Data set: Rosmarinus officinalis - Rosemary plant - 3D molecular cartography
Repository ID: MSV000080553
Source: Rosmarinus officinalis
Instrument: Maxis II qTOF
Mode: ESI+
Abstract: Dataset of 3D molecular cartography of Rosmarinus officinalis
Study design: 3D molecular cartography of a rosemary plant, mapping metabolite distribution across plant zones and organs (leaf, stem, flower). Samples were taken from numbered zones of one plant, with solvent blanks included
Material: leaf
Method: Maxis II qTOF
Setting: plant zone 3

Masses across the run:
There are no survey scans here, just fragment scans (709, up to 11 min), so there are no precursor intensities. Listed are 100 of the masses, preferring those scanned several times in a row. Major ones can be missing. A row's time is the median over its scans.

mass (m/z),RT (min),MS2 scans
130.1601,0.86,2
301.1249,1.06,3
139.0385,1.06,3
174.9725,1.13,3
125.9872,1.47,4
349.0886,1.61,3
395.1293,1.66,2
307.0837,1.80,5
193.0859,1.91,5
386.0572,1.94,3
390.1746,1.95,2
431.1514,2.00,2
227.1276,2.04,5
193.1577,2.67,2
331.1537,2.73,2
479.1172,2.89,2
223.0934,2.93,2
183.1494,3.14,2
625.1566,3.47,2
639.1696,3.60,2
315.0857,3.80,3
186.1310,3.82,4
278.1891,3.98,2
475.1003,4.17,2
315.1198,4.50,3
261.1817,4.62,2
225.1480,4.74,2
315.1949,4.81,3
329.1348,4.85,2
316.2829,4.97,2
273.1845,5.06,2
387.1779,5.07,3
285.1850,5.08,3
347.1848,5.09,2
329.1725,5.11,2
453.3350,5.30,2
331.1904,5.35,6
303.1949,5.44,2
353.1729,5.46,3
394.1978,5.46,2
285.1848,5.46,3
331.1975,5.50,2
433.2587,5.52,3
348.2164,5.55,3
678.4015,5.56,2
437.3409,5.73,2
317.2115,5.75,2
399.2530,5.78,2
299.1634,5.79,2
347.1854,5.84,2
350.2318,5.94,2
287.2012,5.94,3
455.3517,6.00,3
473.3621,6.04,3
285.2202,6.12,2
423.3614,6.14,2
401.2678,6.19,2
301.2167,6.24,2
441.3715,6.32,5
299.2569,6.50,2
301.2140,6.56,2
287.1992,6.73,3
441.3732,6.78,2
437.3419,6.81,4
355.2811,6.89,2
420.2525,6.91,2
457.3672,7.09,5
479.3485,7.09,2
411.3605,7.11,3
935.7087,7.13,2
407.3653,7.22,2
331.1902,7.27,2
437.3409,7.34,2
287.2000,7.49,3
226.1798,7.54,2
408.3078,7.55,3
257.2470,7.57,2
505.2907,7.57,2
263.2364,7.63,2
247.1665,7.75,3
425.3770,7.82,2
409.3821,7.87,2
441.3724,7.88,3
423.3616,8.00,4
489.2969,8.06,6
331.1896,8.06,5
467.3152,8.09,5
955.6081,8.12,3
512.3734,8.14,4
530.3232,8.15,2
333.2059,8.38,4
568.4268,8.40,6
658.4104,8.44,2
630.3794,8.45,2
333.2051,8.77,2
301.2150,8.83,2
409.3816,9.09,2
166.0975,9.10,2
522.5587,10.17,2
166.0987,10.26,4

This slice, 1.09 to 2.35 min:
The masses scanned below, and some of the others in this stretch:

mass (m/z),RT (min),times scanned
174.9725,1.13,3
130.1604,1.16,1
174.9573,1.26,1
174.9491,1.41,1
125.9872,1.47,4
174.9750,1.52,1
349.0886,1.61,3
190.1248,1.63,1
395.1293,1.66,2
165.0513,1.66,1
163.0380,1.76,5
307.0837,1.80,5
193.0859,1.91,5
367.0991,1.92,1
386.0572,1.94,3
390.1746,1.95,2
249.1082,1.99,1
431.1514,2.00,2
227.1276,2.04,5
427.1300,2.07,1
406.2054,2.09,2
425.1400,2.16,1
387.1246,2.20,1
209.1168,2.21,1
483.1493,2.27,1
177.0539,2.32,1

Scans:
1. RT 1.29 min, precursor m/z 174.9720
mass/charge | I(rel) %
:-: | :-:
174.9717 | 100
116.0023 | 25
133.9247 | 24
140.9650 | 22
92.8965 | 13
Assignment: Reads as inorganic or metal-containing ion. Confidence 0.65.

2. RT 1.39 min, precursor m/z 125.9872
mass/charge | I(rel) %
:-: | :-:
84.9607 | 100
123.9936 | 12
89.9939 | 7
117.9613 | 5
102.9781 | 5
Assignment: Best ion formula, uncertain: C3H6Cl2N+. Confidence 0.87.
Peaks: 84.9607 CH3Cl2+ (loss of C2H3N)

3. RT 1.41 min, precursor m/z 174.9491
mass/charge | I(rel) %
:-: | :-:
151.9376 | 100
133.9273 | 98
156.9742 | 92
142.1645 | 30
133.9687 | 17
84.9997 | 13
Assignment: Reads as inorganic or metal-containing ion. Confidence 0.65.

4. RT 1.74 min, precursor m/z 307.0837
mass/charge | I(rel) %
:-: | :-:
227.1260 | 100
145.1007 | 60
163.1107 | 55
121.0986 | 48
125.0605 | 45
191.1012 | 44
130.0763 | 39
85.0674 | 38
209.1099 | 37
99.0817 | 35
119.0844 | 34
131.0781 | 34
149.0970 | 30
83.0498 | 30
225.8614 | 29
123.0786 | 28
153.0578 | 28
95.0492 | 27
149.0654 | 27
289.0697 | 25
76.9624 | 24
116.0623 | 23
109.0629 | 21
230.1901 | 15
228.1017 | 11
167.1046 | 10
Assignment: Best ion formula, uncertain: C12H19O7S+.

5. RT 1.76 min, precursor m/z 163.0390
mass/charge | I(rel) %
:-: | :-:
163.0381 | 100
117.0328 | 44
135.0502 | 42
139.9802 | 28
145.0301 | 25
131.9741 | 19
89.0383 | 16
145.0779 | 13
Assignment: Ion C9H7O3+, likely [M+H]+ of C9H6O3; structure open.

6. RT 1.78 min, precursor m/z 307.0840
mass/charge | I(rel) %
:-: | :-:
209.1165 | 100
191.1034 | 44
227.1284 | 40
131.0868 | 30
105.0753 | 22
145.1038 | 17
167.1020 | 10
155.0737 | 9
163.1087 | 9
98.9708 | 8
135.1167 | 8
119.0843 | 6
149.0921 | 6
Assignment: Best ion formula, uncertain: C12H19O7S+. This scan alone may not settle the call. Confidence 0.75.
Candidates for C12H18O7S [M+H]+, with the chance of each: Sulfo jasmonate, O=C(O)CC1CCC(=O)C1CC=CCCOS(=O)(=O)O, p=0.10 | other, p=0.90
Peaks: 119.0843 C9H11+ | 135.1167 C10H15+ | 145.1038 C8H17S+ | 209.1165 C12H17O3+ (loss of H2O4S) | 227.1284 C12H19O4+ (loss of SO3)

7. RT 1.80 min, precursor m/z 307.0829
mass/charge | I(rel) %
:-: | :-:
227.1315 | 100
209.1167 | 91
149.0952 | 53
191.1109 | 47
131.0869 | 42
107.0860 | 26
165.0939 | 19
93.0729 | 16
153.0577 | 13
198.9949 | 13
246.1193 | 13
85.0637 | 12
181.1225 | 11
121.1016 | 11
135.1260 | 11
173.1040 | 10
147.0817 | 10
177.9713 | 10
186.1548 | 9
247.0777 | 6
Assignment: Composition C12H19O7S+; not identified further. This scan alone may not settle the call.

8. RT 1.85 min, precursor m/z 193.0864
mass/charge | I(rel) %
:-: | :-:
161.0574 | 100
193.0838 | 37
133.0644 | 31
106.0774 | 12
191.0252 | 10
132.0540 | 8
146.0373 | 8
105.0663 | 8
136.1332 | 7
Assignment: Composition C11H13O3+; not identified further. This scan alone may not settle the call. Some main peaks are unassigned, so the spectrum may be mixed.

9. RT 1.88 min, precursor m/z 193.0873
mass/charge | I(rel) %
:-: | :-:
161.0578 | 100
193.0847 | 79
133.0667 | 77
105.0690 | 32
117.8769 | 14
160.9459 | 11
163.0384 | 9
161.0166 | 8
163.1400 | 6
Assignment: Neutral losses: C2H4O2 to 133.0667.

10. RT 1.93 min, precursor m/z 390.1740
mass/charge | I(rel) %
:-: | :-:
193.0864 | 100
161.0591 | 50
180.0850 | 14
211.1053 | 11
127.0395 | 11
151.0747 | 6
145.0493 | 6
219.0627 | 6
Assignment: [M+NH4]+ of C17H24O9; probably Syringin, COc1cc(C=CCO)cc(OC)c1OC1OC(CO)C(O)C(O)C1O or a near isomer. Confidence 0.81. Likely class: Organooxygen compounds.
Peaks: 127.0395 C6H7O3+ | 145.0493 C6H9O4+ | 151.0747 C9H11O2+ | 161.0591 C10H9O2+ | 193.0864 C11H13O3+

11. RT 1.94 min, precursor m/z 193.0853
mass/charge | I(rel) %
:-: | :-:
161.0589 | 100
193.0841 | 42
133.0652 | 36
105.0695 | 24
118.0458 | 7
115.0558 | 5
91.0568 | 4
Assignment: Composition C11H13O3+; not identified further. Confidence 1.00. Likely class: Phenols.
Peaks: 105.0695 C8H9+ (loss of C3H4O3) | 133.0652 C9H9O+ (loss of C2H4O2) | 161.0589 C10H9O2+ (loss of CH4O) | 193.0841 C11H13O3+ (precursor)

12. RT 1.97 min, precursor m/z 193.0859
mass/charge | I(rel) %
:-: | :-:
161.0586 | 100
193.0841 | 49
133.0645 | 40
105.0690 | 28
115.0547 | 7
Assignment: Composition C11H13O3+; not identified further. Confidence 1.00. Likely class: Phenols.
Peaks: 105.0690 C8H9+ (loss of C3H4O3) | 115.0547 C9H7+ (loss of C2H6O3) | 133.0645 C9H9O+ (loss of C2H4O2) | 161.0586 C10H9O2+ (loss of CH4O) | 193.0841 C11H13O3+ (precursor)

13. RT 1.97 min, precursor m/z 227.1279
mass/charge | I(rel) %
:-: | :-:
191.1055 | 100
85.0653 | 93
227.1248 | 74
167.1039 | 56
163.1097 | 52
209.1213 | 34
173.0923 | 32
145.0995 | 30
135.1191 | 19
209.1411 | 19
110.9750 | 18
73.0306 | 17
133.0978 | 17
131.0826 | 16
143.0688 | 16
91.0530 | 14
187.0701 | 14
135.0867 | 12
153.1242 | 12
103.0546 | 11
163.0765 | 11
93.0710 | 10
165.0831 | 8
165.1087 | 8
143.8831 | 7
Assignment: Neutral losses: 2 H2O to 191.1055. Low-mass fragments fit 85.0653 C5H9O+.

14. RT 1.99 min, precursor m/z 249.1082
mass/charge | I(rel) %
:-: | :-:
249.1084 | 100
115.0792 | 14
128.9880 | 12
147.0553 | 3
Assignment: Composition C12H18NaO4+; not identified further. This ion alone may not settle the call.

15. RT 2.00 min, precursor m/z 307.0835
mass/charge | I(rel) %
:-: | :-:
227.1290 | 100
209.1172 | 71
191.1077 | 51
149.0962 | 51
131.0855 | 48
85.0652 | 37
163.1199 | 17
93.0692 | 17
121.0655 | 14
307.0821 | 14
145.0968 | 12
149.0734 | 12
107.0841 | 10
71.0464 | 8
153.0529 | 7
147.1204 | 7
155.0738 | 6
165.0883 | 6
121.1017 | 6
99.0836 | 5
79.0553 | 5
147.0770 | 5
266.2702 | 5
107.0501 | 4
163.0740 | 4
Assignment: Ion C12H19O7S+, likely [M+H]+ of C12H18O7S; structure open. This scan alone may not settle the call. Confidence 0.89.
Peaks: 85.0652 C5H9O+ | 93.0692 C7H9+ | 121.0655 C8H9O+ | 121.1017 C9H13+ | 131.0855 C10H11+ | 149.0962 C10H13O+ | 163.0740 C10H11O2+ | 209.1172 C12H17O3+ (loss of H2O4S) | 307.0821 C12H19O7S+ (precursor)

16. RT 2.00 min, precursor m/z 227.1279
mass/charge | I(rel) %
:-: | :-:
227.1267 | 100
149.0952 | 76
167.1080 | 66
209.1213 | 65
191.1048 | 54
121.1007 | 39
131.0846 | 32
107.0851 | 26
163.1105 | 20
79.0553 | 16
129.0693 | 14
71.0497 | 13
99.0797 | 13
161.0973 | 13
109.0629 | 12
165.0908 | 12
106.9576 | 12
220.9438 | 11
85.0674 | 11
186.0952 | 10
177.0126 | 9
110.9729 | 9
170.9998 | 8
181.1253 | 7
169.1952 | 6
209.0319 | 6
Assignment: Composition C12H19O4+; not identified further. This scan alone may not settle the call.

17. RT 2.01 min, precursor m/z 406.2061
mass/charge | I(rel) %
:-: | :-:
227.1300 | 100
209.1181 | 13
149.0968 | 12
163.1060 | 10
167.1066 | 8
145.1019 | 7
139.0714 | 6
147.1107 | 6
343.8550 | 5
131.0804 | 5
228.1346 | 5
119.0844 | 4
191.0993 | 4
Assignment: Composition C18H32NO9+; not identified further. This scan alone may not settle the call. Confidence 0.96.
Peaks: 119.0844 C9H11+ | 167.1066 C10H15O2+ | 209.1181 C15H15N+• | 227.1300 C15H17NO+•

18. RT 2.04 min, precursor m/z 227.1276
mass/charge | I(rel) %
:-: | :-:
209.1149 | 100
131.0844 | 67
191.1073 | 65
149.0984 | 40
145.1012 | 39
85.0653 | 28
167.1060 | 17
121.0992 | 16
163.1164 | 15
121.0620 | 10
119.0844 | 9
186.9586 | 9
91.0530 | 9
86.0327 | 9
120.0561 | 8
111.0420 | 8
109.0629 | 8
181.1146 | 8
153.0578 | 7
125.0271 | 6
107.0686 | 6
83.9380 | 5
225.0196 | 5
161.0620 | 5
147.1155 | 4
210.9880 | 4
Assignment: Neutral losses: 2 H2O to 191.1073, C2H4O2 to 167.1060. Low-mass fragments fit 119.0844 C9H11+, 85.0653 C5H9O+.

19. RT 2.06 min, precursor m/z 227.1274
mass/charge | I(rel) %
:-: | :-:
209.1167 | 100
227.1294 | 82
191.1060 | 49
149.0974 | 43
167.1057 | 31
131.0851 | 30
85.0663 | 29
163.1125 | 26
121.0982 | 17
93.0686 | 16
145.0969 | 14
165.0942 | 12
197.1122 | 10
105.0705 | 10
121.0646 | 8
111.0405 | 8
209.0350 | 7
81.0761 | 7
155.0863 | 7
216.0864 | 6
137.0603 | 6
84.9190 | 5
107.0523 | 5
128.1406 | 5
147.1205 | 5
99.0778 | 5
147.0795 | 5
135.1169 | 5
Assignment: Neutral losses: H2O to 209.1167, 2 H2O to 191.1060, C2H4O2 to 167.1057. Low-mass fragments fit 137.0603 C8H9O2+, 105.0705 C8H9+.

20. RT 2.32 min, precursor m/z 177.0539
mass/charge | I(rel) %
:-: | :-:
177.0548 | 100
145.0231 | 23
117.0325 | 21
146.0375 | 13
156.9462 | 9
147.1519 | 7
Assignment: Composition C10H9O3+; not identified further.

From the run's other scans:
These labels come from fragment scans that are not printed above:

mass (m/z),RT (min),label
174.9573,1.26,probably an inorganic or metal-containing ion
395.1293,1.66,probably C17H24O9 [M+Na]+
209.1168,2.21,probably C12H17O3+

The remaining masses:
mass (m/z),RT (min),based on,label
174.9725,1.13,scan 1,probably an inorganic or metal-containing ion
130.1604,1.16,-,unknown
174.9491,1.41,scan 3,probably an inorganic or metal-containing ion
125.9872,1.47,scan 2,tentatively C3H6Cl2N+
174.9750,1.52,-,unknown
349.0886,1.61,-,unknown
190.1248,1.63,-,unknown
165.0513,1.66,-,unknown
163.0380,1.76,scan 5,probably C9H6O3 [M+H]+
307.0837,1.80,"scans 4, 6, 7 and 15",probably C12H18O7S [M+H]+
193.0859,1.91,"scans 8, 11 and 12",probably C11H13O3+ (the spectrum may be mixed)
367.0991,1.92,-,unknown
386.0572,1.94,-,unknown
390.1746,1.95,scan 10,"likely Syringin or an isomer, C17H24O9 [M+NH4]+"
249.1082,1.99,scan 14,probably C12H18NaO4+
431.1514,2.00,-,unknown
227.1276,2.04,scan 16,probably C12H19O4+
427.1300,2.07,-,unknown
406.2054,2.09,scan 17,probably C18H32NO9+
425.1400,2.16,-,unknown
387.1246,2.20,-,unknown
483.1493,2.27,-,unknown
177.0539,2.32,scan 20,probably C10H9O3+